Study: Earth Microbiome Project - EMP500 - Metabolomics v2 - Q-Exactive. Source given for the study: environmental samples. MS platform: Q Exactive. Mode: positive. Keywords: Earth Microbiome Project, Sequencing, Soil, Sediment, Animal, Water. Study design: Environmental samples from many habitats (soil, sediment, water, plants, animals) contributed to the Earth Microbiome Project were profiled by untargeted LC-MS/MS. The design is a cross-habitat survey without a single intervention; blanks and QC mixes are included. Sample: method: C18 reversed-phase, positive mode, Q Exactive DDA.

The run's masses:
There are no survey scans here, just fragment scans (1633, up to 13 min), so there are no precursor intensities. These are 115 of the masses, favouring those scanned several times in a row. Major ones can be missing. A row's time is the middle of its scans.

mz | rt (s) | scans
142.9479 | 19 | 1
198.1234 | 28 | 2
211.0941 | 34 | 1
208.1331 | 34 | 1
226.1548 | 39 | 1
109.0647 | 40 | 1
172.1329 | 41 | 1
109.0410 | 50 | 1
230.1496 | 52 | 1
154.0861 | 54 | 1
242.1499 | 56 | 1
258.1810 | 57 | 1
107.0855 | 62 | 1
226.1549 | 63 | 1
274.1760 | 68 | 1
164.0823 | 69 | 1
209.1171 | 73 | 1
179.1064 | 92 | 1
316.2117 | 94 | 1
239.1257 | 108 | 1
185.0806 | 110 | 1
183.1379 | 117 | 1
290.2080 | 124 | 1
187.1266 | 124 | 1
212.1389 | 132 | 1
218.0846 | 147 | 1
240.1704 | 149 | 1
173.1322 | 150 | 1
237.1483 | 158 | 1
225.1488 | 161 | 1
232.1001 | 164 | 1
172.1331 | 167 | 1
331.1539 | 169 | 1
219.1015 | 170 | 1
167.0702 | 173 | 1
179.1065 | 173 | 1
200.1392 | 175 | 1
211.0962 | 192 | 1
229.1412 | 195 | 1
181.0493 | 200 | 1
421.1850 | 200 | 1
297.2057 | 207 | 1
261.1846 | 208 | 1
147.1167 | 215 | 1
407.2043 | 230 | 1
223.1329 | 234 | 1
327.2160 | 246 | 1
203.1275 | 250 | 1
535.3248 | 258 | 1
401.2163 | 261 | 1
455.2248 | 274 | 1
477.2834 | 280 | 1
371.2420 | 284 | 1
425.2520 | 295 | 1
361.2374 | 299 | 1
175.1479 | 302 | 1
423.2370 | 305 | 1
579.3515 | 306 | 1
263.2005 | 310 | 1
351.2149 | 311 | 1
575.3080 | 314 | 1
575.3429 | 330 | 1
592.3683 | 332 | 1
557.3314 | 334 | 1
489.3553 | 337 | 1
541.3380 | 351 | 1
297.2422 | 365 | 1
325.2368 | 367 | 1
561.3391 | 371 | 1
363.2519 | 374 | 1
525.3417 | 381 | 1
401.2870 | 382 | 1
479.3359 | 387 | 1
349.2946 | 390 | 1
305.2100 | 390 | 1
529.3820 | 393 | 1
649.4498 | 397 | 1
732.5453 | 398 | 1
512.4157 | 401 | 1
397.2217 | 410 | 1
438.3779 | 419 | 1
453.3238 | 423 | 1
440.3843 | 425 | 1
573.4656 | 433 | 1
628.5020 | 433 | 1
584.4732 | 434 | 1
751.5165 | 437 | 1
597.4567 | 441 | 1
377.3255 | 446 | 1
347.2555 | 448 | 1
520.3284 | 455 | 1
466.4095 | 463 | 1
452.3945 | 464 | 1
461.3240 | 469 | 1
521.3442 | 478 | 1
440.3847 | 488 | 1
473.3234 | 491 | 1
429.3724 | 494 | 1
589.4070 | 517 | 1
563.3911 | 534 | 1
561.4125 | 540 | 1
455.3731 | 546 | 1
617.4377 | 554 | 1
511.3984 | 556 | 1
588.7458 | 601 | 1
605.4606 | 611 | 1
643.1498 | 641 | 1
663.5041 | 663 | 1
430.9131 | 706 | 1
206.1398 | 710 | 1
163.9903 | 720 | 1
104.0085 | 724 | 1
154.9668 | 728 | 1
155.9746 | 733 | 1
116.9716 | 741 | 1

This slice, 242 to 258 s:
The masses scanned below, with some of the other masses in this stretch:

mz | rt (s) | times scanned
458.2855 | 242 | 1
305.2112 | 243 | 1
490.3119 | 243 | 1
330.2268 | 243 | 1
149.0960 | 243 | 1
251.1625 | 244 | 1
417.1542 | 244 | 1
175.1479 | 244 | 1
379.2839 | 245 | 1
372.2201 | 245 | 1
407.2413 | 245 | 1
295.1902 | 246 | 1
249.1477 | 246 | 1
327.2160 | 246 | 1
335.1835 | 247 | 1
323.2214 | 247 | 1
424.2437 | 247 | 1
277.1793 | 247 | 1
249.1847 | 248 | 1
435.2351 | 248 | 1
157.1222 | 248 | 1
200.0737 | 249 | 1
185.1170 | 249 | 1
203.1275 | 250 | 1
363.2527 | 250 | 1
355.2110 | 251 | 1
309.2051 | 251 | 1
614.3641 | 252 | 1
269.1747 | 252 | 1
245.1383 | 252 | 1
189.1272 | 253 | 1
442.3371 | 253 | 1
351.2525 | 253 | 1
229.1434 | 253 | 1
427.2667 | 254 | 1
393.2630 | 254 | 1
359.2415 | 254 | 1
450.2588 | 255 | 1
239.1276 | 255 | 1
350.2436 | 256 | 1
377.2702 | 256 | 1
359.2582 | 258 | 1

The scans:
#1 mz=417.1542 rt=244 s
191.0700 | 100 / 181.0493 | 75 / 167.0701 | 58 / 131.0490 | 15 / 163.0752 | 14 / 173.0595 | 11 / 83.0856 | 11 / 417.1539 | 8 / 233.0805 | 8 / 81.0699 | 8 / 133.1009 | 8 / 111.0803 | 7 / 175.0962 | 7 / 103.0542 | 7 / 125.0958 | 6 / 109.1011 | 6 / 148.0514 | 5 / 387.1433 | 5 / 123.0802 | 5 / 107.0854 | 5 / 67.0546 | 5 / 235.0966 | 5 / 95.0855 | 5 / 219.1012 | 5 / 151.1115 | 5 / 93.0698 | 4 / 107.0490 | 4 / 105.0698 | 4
Ion formula C22H25O8+; adduct and structure open. Confidence 0.97. Likely class: Furanoid lignans.
Assigned peaks:
  417.1539: C22H25O8+ (precursor)
  387.1433: C21H23O7+
  235.0966: C13H15O4+
  233.0805: C13H13O4+
  219.1012: C13H15O3+
  191.0700: C11H11O3+
  181.0493: C9H9O4+
  175.0962: C8H15O4+
  173.0595: C11H9O2+
  167.0701: C9H11O3+
  163.0752: C10H11O2+
  151.1115: C10H15O+
  133.1009: C10H13+
  131.0490: C9H7O+
  123.0802: C8H11O+
  111.0803: C7H11O+
  109.1011: C8H13+
  107.0854: C8H11+
  107.0490: C7H7O+
  105.0698: C8H9+
  103.0542: C8H7+
  95.0855: C7H11+
  93.0698: C7H9+
  83.0856: C6H11+
  81.0699: C6H9+
  67.0546: C5H7+

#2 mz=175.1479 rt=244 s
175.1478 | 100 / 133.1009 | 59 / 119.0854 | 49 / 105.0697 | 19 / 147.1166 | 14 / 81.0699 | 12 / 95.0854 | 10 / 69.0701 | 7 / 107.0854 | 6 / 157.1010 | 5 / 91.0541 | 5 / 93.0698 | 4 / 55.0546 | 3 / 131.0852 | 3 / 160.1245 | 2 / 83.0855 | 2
Ion formula C13H19+; adduct and structure open. Confidence 1.00.
Assigned peaks:
  175.1478: C13H19+ (precursor)
  147.1166: C11H15+
  133.1009: C10H13+
  131.0852: C10H11+
  119.0854: C9H11+
  107.0854: C8H11+
  105.0697: C8H9+
  95.0854: C7H11+
  93.0698: C7H9+
  91.0541: C7H7+
  81.0699: C6H9+
  69.0701: C5H9+
  55.0546: C4H7+

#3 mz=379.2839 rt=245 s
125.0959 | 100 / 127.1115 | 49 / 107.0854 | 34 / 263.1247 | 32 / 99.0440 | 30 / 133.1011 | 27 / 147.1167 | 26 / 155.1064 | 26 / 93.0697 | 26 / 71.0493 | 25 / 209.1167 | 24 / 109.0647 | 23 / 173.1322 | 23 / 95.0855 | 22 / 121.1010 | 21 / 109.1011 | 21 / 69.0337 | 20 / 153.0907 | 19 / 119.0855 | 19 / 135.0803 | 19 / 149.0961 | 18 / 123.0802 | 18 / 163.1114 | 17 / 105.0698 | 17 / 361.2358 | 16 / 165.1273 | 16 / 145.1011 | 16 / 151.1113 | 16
Best formula C23H38O4 as [M+H]+; not identified further.
Assigned peaks:
  209.1167: C12H17O3+
  173.1322: C13H17+
  165.1273: C11H17O+
  163.1114: C11H15O+
  155.1064: C9H15O2+
  153.0907: C9H13O2+
  151.1113: C10H15O+
  149.0961: C10H13O+
  147.1167: C11H15+
  145.1011: C11H13+
  135.0803: C9H11O+
  133.1011: C10H13+
  127.1115: C8H15O+
  123.0802: C8H11O+
  121.1010: C9H13+
  119.0855: C9H11+
  109.1011: C8H13+
  109.0647: C7H9O+
  107.0854: C8H11+
  105.0698: C8H9+
  99.0440: C5H7O2+
  95.0855: C7H11+
  93.0697: C7H9+
  71.0493: C4H7O+
  69.0337: C4H5O+

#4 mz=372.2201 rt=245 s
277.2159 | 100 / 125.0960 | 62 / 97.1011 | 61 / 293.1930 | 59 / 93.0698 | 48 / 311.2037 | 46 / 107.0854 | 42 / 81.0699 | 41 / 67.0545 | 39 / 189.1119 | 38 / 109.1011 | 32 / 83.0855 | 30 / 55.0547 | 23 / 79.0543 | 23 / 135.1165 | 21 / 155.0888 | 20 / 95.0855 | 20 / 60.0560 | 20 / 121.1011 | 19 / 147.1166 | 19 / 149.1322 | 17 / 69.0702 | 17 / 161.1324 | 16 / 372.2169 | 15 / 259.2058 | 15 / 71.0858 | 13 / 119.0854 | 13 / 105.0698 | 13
Candidate ion formulas, none certain: C19H34NO4S+ 0.84. If right, neutral C19H33NO4S, [M+H]+. Under C19H34NO4S+: fragment formulas: 311.2037 C18H31O2S+, 293.1930 C18H29OS+, 277.2159 C18H29O2+, 259.2058 C18H27O+, 189.1119 C9H17O4+, 161.1324 C12H17+, 155.0888 C9H15S+, 149.1322 C11H17+, 147.1166 C11H15+, 135.1165 C10H15+, 121.1011 C9H13+, 119.0854 C9H11+, 109.1011 C8H13+, 107.0854 C8H11+, 105.0698 C8H9+, 97.1011 C7H13+, 95.0855 C7H11+, 93.0698 C7H9+, 83.0855 C6H11+, 81.0699 C6H9+, 79.0543 C6H7+, 71.0858 C5H11+, 69.0702 C5H9+, 67.0545 C5H7+, 55.0547 C4H7+. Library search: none.

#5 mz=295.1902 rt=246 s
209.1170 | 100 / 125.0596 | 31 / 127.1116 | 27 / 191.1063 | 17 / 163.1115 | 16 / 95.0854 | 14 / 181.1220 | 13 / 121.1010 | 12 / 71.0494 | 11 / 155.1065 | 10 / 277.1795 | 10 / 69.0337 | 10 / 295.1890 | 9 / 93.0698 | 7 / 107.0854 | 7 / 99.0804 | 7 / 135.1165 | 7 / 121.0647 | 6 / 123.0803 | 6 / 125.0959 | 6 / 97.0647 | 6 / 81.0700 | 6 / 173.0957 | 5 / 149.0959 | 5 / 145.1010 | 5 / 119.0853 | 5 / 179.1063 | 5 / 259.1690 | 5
Ion formula C17H27O4+; adduct and structure open. Confidence 1.00.
Assigned peaks:
  295.1890: C17H27O4+ (precursor)
  277.1795: C17H25O3+
  259.1690: C17H23O2+
  209.1170: C12H17O3+
  191.1063: C12H15O2+
  181.1220: C11H17O2+
  179.1063: C11H15O2+
  163.1115: C11H15O+
  155.1065: C9H15O2+
  149.0959: C10H13O+
  145.1010: C11H13+
  135.1165: C10H15+
  127.1116: C8H15O+
  125.0596: C7H9O2+
  123.0803: C8H11O+
  121.1010: C9H13+
  121.0647: C8H9O+
  119.0853: C9H11+
  107.0854: C8H11+
  99.0804: C6H11O+
  97.0647: C6H9O+
  95.0854: C7H11+
  93.0698: C7H9+
  81.0700: C6H9+
  71.0494: C4H7O+
  69.0337: C4H5O+

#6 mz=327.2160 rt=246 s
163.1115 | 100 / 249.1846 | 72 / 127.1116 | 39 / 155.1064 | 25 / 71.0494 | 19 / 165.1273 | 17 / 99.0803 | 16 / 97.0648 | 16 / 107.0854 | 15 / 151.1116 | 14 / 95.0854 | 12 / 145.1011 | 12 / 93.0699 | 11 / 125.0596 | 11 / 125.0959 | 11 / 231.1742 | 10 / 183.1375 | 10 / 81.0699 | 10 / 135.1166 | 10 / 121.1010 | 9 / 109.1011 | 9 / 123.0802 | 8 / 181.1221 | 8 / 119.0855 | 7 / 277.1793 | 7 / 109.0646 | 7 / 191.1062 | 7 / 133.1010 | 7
Ion C18H31O5+, likely [M+H]+ of C18H30O5; structure open. Confidence 0.85.
Assigned peaks:
  277.1793: C17H25O3+
  249.1846: C16H25O2+
  231.1742: C16H23O+
  183.1375: C11H19O2+
  181.1221: C11H17O2+
  165.1273: C11H17O+
  163.1115: C11H15O+
  155.1064: C9H15O2+
  151.1116: C10H15O+
  145.1011: C11H13+
  135.1166: C10H15+
  133.1010: C10H13+
  127.1116: C8H15O+
  125.0596: C7H9O2+
  123.0802: C8H11O+
  121.1010: C9H13+
  119.0855: C9H11+
  109.1011: C8H13+
  109.0646: C7H9O+
  107.0854: C8H11+
  99.0803: C6H11O+
  97.0648: C6H9O+
  95.0854: C7H11+
  93.0699: C7H9+
  81.0699: C6H9+
  71.0494: C4H7O+

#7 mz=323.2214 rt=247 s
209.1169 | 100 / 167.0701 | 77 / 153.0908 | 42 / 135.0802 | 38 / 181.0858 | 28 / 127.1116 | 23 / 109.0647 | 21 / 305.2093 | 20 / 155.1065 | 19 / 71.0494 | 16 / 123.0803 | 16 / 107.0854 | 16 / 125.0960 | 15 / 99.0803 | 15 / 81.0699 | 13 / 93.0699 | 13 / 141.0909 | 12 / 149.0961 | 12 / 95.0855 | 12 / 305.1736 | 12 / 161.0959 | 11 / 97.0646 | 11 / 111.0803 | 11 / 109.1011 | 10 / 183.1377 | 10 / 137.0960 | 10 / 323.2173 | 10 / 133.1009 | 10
Ion formula C19H31O4+; adduct and structure open. Confidence 1.00.
Assigned peaks:
  209.1169: C12H17O3+
  183.1377: C11H19O2+
  181.0858: C10H13O3+
  167.0701: C9H11O3+
  161.0959: C11H13O+
  155.1065: C9H15O2+
  153.0908: C9H13O2+
  149.0961: C10H13O+
  141.0909: C8H13O2+
  137.0960: C9H13O+
  135.0802: C9H11O+
  133.1009: C10H13+
  127.1116: C8H15O+
  123.0803: C8H11O+
  111.0803: C7H11O+
  109.1011: C8H13+
  109.0647: C7H9O+
  107.0854: C8H11+
  99.0803: C6H11O+
  97.0646: C6H9O+
  95.0855: C7H11+
  93.0699: C7H9+
  81.0699: C6H9+
  71.0494: C4H7O+

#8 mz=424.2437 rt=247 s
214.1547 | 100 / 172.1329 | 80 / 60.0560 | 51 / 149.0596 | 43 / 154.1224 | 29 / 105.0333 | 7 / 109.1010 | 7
Ion formula probably C21H34N3O6+. Confidence 0.69.
Assigned peaks:
  214.1547: C10H20N3O2+
  172.1329: C9H18NO2+
  154.1224: C9H16NO+
  149.0596: C9H9O2+
  109.1010: C8H13+
  105.0333: C7H5O+

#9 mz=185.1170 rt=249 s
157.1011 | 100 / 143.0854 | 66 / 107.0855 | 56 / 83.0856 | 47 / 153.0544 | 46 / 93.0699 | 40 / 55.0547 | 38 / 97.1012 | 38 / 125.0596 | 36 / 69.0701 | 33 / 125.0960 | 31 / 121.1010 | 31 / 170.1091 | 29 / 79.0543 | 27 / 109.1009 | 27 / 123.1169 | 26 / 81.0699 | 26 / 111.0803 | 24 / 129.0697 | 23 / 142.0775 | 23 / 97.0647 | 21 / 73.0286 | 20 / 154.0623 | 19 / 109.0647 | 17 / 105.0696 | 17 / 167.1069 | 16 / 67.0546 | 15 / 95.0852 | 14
Ion C10H17O3+, likely [M+H]+ of C10H16O3; structure open. Confidence 0.77.
Assigned peaks:
  167.1069: C10H15O2+
  125.0596: C7H9O2+
  123.1169: C9H15+
  121.1010: C9H13+
  111.0803: C7H11O+
  109.1009: C8H13+
  109.0647: C7H9O+
  107.0855: C8H11+
  105.0696: C8H9+
  97.1012: C7H13+
  97.0647: C6H9O+
  95.0852: C7H11+
  93.0699: C7H9+
  83.0856: C6H11+
  81.0699: C6H9+
  79.0543: C6H7+
  73.0286: C3H5O2+
  69.0701: C5H9+
  67.0546: C5H7+
  55.0547: C4H7+

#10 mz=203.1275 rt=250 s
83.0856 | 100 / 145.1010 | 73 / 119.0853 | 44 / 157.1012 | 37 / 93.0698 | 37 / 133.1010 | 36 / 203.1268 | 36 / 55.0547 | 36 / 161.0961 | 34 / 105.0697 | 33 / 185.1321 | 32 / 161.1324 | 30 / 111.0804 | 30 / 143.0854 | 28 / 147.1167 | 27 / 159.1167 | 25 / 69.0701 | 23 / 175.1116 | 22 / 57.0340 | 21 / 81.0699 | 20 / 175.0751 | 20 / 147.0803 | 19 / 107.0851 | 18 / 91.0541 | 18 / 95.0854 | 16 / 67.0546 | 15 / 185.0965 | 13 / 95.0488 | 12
Ion formula probably C10H19O4+. Confidence 0.78.
Assigned peaks:
  203.1268: C10H19O4+ (precursor)
  119.0853: C9H11+
  111.0804: C7H11O+
  107.0851: C8H11+
  105.0697: C8H9+
  95.0854: C7H11+
  95.0488: C6H7O+
  93.0698: C7H9+
  91.0541: C7H7+
  83.0856: C6H11+
  81.0699: C6H9+
  69.0701: C5H9+
  67.0546: C5H7+
  57.0340: C3H5O+
  55.0547: C4H7+

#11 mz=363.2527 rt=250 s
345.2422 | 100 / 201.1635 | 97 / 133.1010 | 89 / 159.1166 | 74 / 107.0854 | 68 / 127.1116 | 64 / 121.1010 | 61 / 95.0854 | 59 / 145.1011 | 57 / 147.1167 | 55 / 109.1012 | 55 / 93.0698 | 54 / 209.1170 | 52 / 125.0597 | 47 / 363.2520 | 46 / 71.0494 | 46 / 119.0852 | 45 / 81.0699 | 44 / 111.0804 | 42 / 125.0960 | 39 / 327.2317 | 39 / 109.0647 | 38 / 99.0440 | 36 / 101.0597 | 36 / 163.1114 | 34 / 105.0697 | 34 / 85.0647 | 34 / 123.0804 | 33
Ion formula C22H35O4+; adduct and structure open. Confidence 0.99.
Assigned peaks:
  363.2520: C22H35O4+ (precursor)
  345.2422: C22H33O3+
  327.2317: C22H31O2+
  209.1170: C12H17O3+
  201.1635: C15H21+
  163.1114: C11H15O+
  159.1166: C12H15+
  147.1167: C11H15+
  145.1011: C11H13+
  133.1010: C10H13+
  127.1116: C8H15O+
  125.0597: C7H9O2+
  123.0804: C8H11O+
  121.1010: C9H13+
  119.0852: C9H11+
  111.0804: C7H11O+
  109.1012: C8H13+
  109.0647: C7H9O+
  107.0854: C8H11+
  105.0697: C8H9+
  101.0597: C5H9O2+
  99.0440: C5H7O2+
  95.0854: C7H11+
  93.0698: C7H9+
  85.0647: C5H9O+
  81.0699: C6H9+
  71.0494: C4H7O+

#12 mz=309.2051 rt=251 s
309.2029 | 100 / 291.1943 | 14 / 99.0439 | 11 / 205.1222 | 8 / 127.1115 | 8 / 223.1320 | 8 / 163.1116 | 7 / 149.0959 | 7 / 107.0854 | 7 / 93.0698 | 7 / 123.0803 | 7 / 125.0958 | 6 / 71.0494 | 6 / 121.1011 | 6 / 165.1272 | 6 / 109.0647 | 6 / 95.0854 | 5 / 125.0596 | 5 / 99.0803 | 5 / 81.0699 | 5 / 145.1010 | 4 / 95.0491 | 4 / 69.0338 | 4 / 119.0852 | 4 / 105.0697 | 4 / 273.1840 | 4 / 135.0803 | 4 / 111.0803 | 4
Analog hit: FA 18:3;O2 | [M+H-H2O]+ | delta +15.9949 | +O. Ion formula C18H29O4+. The link is tentative.
Assigned peaks:
  309.2029: C18H29O4+ (precursor)
  291.1943: C18H27O3+
  223.1320: C13H19O3+
  205.1222: C13H17O2+
  165.1272: C11H17O+
  163.1116: C11H15O+
  149.0959: C10H13O+
  145.1010: C11H13+
  135.0803: C9H11O+
  125.0596: C7H9O2+
  123.0803: C8H11O+
  121.1011: C9H13+
  119.0852: C9H11+
  111.0803: C7H11O+
  109.0647: C7H9O+
  107.0854: C8H11+
  105.0697: C8H9+
  99.0803: C6H11O+
  99.0439: C5H7O2+
  95.0854: C7H11+
  95.0491: C6H7O+
  93.0698: C7H9+
  81.0699: C6H9+
  71.0494: C4H7O+

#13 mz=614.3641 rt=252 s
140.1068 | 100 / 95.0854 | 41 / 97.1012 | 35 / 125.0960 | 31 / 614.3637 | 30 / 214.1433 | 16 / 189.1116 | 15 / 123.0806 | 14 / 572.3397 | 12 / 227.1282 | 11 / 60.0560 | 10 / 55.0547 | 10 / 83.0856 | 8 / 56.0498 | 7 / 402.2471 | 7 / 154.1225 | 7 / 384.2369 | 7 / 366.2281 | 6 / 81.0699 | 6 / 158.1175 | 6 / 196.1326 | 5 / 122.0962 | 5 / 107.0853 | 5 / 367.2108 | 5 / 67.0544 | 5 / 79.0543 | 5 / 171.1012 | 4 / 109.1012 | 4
Candidate ion formulas, none certain: C30H52N3O10+ 0.57. If right, neutral C30H51N3O10, [M+H]+. Under C30H52N3O10+: peaks explained: 402.2471 C20H36NO7+, 384.2369 C20H34NO6+, 367.2108 C20H31O6+, 366.2281 C20H32NO5+, 227.1282 C12H19O4+, 214.1433 C11H20NO3+, 196.1326 C11H18NO2+, 189.1116 C9H17O4+, 171.1012 C9H15O3+, 158.1175 C8H16NO2+, 154.1225 C9H16NO+, 140.1068 C8H14NO+, 123.0806 C8H11O+, 122.0962 C8H12N+, 109.1012 C8H13+, 107.0853 C8H11+, 97.1012 C7H13+, 95.0854 C7H11+, 83.0856 C6H11+, 81.0699 C6H9+, 79.0543 C6H7+, 67.0544 C5H7+, 56.0498 C3H6N+, 55.0547 C4H7+. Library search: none.

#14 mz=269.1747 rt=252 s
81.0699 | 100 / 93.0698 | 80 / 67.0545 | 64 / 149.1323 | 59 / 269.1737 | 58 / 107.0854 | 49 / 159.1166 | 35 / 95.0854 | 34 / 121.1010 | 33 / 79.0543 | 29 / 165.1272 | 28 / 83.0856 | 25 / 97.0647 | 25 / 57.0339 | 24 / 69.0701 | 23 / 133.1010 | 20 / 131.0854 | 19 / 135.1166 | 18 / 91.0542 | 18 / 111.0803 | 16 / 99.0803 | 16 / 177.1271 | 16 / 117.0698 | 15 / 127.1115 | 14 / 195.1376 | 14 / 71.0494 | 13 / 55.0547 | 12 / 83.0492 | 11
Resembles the [M+H-H2O]+ spectrum of Dodecanedioic acid (O=C(O)CCCCCCCCCCC(=O)O, m/z 213.1485); the precursor differs by +C3H4O. That gives C15H25O4+. The scaffold is a hypothesis.
Assigned peaks:
  269.1737: C15H25O4+ (precursor)
  177.1271: C12H17O+
  165.1272: C11H17O+
  159.1166: C12H15+
  149.1323: C11H17+
  135.1166: C10H15+
  133.1010: C10H13+
  131.0854: C10H11+
  127.1115: C8H15O+
  121.1010: C9H13+
  117.0698: C9H9+
  111.0803: C7H11O+
  107.0854: C8H11+
  99.0803: C6H11O+
  97.0647: C6H9O+
  95.0854: C7H11+
  93.0698: C7H9+
  91.0542: C7H7+
  83.0856: C6H11+
  83.0492: C5H7O+
  81.0699: C6H9+
  79.0543: C6H7+
  71.0494: C4H7O+
  69.0701: C5H9+
  67.0545: C5H7+
  57.0339: C3H5O+
  55.0547: C4H7+

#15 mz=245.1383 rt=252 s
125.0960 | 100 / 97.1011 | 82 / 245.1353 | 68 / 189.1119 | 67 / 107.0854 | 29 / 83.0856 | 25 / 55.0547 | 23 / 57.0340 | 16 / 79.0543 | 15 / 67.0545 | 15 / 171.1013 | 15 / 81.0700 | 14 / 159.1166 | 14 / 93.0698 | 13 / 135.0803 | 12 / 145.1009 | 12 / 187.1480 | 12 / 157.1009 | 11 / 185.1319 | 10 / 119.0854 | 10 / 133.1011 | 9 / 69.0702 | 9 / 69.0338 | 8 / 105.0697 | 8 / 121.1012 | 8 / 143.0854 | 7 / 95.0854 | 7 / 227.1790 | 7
Level 3: related to the [M+H]+ ion of Diethyl 2-methyl-3-oxosuccinate, CCOC(=O)C(=O)C(C)C(=O)OCC, with +C3H6 (+42.0470 Da). Ion C12H21O5+, neutral C12H20O5. The scaffold is a hypothesis.
Assigned peaks:
  245.1353: C12H21O5+ (precursor)
  189.1119: C9H17O4+
  171.1013: C9H15O3+
  135.0803: C9H11O+
  121.1012: C9H13+
  107.0854: C8H11+
  97.1011: C7H13+
  93.0698: C7H9+
  83.0856: C6H11+
  81.0700: C6H9+
  79.0543: C6H7+
  69.0702: C5H9+
  69.0338: C4H5O+
  67.0545: C5H7+
  57.0340: C3H5O+
  55.0547: C4H7+

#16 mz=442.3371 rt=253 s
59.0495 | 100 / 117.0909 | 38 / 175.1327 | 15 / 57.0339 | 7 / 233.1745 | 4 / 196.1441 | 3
Likely PPG (7), CC(O)COC(C)COC(C)COC(C)COC(C)COC(C)COC(C)CO (C21H44O8, [M+NH4]+). Confidence 0.86.
Possible structures for C21H44O8 [M+NH4]+ (probability):
  PPG (7), CC(O)COC(C)COC(C)COC(C)COC(C)COC(C)COC(C)CO, p=0.86
  CC(O)COCC(C)OCC(C)OCC(C)OCC(C)OCC(C)OCC(C)O, p=0.03
  something else, p=0.11
Assigned peaks:
  175.1327: C9H19O3+
  117.0909: C6H13O2+
  59.0495: C3H7O+
  57.0339: C3H5O+

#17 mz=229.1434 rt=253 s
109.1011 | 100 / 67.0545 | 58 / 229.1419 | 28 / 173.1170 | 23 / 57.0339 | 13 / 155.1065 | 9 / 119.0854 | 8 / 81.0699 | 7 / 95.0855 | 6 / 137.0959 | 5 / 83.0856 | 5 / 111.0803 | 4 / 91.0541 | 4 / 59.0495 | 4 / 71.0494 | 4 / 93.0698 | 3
Ion C12H21O4+, likely [M+H]+ of C12H20O4; structure open. Confidence 0.95.
Assigned peaks:
  229.1419: C12H21O4+ (precursor)
  173.1170: C9H17O3+
  155.1065: C9H15O2+
  137.0959: C9H13O+
  119.0854: C9H11+
  111.0803: C7H11O+
  109.1011: C8H13+
  95.0855: C7H11+
  91.0541: C7H7+
  83.0856: C6H11+
  81.0699: C6H9+
  71.0494: C4H7O+
  67.0545: C5H7+
  59.0495: C3H7O+
  57.0339: C3H5O+

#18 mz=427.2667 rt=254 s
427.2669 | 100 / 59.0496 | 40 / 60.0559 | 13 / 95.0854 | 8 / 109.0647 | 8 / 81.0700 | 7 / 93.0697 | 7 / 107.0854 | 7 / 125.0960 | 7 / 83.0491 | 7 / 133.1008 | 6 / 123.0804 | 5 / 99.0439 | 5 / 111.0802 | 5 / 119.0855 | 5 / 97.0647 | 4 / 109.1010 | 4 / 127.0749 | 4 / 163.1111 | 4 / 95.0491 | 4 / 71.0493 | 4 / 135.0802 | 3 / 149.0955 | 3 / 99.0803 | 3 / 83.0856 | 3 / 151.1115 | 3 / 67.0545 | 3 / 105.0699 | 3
Fragments with one fitting formula: 163.1111 C11H15O+, 151.1115 C10H15O+, 149.0955 C10H13O+, 135.0802 C9H11O+, 133.1008 C10H13+, 127.0749 C7H11O2+, 123.0804 C8H11O+, 119.0855 C9H11+, 111.0802 C7H11O+, 109.1010 C8H13+, 109.0647 C7H9O+, 107.0854 C8H11+, 105.0699 C8H9+, 99.0803 C6H11O+, 99.0439 C5H7O2+, 97.0647 C6H9O+, 95.0854 C7H11+, 95.0491 C6H7O+, 93.0697 C7H9+, 83.0856 C6H11+, 83.0491 C5H7O+, 81.0700 C6H9+, 71.0493 C4H7O+, 67.0545 C5H7+, 59.0496 C3H7O+. Formula: undetermined. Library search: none.

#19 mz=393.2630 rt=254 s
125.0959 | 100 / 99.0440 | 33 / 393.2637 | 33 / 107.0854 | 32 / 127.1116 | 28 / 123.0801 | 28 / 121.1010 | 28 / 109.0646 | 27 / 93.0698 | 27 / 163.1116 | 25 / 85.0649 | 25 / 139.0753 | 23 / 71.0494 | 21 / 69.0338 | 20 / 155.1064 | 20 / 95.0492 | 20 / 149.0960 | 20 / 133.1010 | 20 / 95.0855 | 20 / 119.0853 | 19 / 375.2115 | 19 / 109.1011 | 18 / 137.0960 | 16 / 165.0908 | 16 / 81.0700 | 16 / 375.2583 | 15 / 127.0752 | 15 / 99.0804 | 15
Ion formula C23H37O5+; adduct and structure open. This ion alone may not settle the call. Confidence 0.97.
Assigned peaks:
  393.2637: C23H37O5+ (precursor)
  165.0908: C10H13O2+
  163.1116: C11H15O+
  155.1064: C9H15O2+
  149.0960: C10H13O+
  139.0753: C8H11O2+
  137.0960: C9H13O+
  133.1010: C10H13+
  127.1116: C8H15O+
  127.0752: C7H11O2+
  123.0801: C8H11O+
  121.1010: C9H13+
  119.0853: C9H11+
  109.1011: C8H13+
  109.0646: C7H9O+
  107.0854: C8H11+
  99.0804: C6H11O+
  99.0440: C5H7O2+
  95.0855: C7H11+
  95.0492: C6H7O+
  93.0698: C7H9+
  85.0649: C5H9O+
  81.0700: C6H9+
  71.0494: C4H7O+
  69.0338: C4H5O+

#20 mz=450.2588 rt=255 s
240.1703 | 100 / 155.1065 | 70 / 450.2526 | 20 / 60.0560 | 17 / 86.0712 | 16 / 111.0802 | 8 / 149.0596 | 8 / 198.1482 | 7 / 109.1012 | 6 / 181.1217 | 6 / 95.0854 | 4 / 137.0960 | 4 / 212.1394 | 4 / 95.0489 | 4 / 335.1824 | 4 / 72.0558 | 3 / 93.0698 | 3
Fragments with one fitting formula: 155.1065 C9H15O2+, 111.0802 C7H11O+, 109.1012 C8H13+, 86.0712 C3H8N3+. Candidate ion formulas, none certain: C23H36N3O6+ 0.15. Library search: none.

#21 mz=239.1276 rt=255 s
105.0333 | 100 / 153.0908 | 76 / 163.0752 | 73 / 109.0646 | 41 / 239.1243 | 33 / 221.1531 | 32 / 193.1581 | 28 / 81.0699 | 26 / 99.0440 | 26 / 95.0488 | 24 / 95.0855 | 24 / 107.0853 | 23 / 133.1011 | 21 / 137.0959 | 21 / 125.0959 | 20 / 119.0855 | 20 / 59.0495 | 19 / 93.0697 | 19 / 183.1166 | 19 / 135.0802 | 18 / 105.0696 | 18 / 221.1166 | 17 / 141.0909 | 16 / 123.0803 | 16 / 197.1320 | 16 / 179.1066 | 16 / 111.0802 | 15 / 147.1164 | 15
Ion C13H19O4+, likely [M+H]+ of C13H18O4; structure open. Confidence 0.72.
Assigned peaks:
  221.1166: C13H17O3+
  179.1066: C11H15O2+
  163.0752: C10H11O2+
  153.0908: C9H13O2+
  147.1164: C11H15+
  141.0909: C8H13O2+
  137.0959: C9H13O+
  135.0802: C9H11O+
  133.1011: C10H13+
  123.0803: C8H11O+
  119.0855: C9H11+
  111.0802: C7H11O+
  109.0646: C7H9O+
  107.0853: C8H11+
  105.0696: C8H9+
  105.0333: C7H5O+
  99.0440: C5H7O2+
  95.0855: C7H11+
  95.0488: C6H7O+
  93.0697: C7H9+
  81.0699: C6H9+
  59.0495: C3H7O+

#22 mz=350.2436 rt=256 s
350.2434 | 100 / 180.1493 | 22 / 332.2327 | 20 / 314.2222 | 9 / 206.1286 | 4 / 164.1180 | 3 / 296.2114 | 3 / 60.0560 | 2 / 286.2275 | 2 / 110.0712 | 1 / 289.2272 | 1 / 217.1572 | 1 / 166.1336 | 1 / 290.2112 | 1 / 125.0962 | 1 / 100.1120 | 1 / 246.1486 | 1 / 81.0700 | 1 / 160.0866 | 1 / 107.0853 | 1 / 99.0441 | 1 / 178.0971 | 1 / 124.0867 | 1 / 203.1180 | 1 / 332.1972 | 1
Ion C19H32N3O3+, likely [M+H]+ of C19H31N3O3; structure open. Confidence 0.92.
Assigned peaks:
  350.2434: C19H32N3O3+ (precursor)
  332.2327: C19H30N3O2+
  314.2222: C19H28N3O+
  296.2114: C19H26N3+
  290.2112: C18H28NO2+
  289.2272: C18H29N2O+
  286.2275: C18H28N3+
  246.1486: C15H20NO2+
  206.1286: C11H16N3O+
  180.1493: C10H18N3+
  166.1336: C9H16N3+
  164.1180: C9H14N3+
  160.0866: C9H10N3+
  110.0712: C5H8N3+
  107.0853: C8H11+
  100.1120: C6H14N+
  99.0441: C5H7O2+
  81.0700: C6H9+

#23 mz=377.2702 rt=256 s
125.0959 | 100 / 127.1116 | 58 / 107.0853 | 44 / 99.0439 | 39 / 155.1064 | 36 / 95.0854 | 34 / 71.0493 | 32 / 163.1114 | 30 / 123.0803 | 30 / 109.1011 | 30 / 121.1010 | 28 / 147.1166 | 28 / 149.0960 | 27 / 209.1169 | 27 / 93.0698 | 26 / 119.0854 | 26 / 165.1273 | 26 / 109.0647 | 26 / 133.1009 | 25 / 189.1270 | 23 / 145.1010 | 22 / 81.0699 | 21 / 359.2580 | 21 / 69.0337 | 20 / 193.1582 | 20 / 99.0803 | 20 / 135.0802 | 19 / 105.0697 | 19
Fragments with one fitting formula: 165.1273 C11H17O+, 163.1114 C11H15O+, 155.1064 C9H15O2+, 149.0960 C10H13O+, 147.1166 C11H15+, 145.1010 C11H13+, 135.0802 C9H11O+, 133.1009 C10H13+, 127.1116 C8H15O+, 123.0803 C8H11O+, 121.1010 C9H13+, 119.0854 C9H11+, 109.1011 C8H13+, 109.0647 C7H9O+, 107.0853 C8H11+, 105.0697 C8H9+, 99.0803 C6H11O+, 99.0439 C5H7O2+, 95.0854 C7H11+, 93.0698 C7H9+, 81.0699 C6H9+, 71.0493 C4H7O+, 69.0337 C4H5O+. Formula: undetermined. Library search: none.

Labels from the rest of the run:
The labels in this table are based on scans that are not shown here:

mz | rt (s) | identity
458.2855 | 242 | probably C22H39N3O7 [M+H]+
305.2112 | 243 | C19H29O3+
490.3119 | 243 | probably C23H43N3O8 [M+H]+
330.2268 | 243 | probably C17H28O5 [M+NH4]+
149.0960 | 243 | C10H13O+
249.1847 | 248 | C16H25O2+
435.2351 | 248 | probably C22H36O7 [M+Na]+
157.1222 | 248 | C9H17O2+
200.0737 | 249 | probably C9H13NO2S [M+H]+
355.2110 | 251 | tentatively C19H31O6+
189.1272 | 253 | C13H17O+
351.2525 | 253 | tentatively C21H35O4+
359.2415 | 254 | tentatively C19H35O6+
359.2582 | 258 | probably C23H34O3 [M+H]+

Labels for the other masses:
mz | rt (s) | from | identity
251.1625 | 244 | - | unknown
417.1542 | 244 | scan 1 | C22H25O8+
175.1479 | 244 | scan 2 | C13H19+
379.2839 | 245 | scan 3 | probably C23H38O4 [M+H]+
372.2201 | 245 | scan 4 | unknown
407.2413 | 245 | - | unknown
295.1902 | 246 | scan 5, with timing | probably [M+H-H2O]+ of the molecule that gives 330.2268 (C17H28O5)
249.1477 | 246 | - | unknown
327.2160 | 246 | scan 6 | probably C18H30O5 [M+H]+
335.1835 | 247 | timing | probably [M+Na]+ of the molecule that gives 330.2268 (C17H28O5)
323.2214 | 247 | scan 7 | C19H31O4+
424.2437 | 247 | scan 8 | tentatively C21H34N3O6+
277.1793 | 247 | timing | probably [M+H-2H2O]+ of the molecule that gives 330.2268 (C17H28O5)
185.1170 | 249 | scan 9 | probably C10H16O3 [M+H]+
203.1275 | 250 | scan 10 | tentatively C10H19O4+
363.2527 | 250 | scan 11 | C22H35O4+
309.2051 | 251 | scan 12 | C18H29O4+
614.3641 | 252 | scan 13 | unknown
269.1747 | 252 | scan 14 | C15H25O4+
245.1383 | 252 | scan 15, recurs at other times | probably C12H20O5 [M+H]+ (perhaps background, or a peak's tail)
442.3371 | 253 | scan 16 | likely PPG (7), C21H44O8 [M+NH4]+, usually a lab contaminant
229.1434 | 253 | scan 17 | probably C12H20O4 [M+H]+
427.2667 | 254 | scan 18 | unknown
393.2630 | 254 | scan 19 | probably C23H37O5+
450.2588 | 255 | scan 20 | unknown
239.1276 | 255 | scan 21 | probably C13H18O4 [M+H]+
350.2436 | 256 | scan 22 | probably C19H31N3O3 [M+H]+
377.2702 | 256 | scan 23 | unknown

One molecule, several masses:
- At 243 s, 4 masses probably come from one molecule, C17H28O5: 330.2268 [M+NH4]+, 335.1835 [M+Na]+, 295.1902 [M+H-H2O]+ and 277.1793 [M+H-2H2O]+.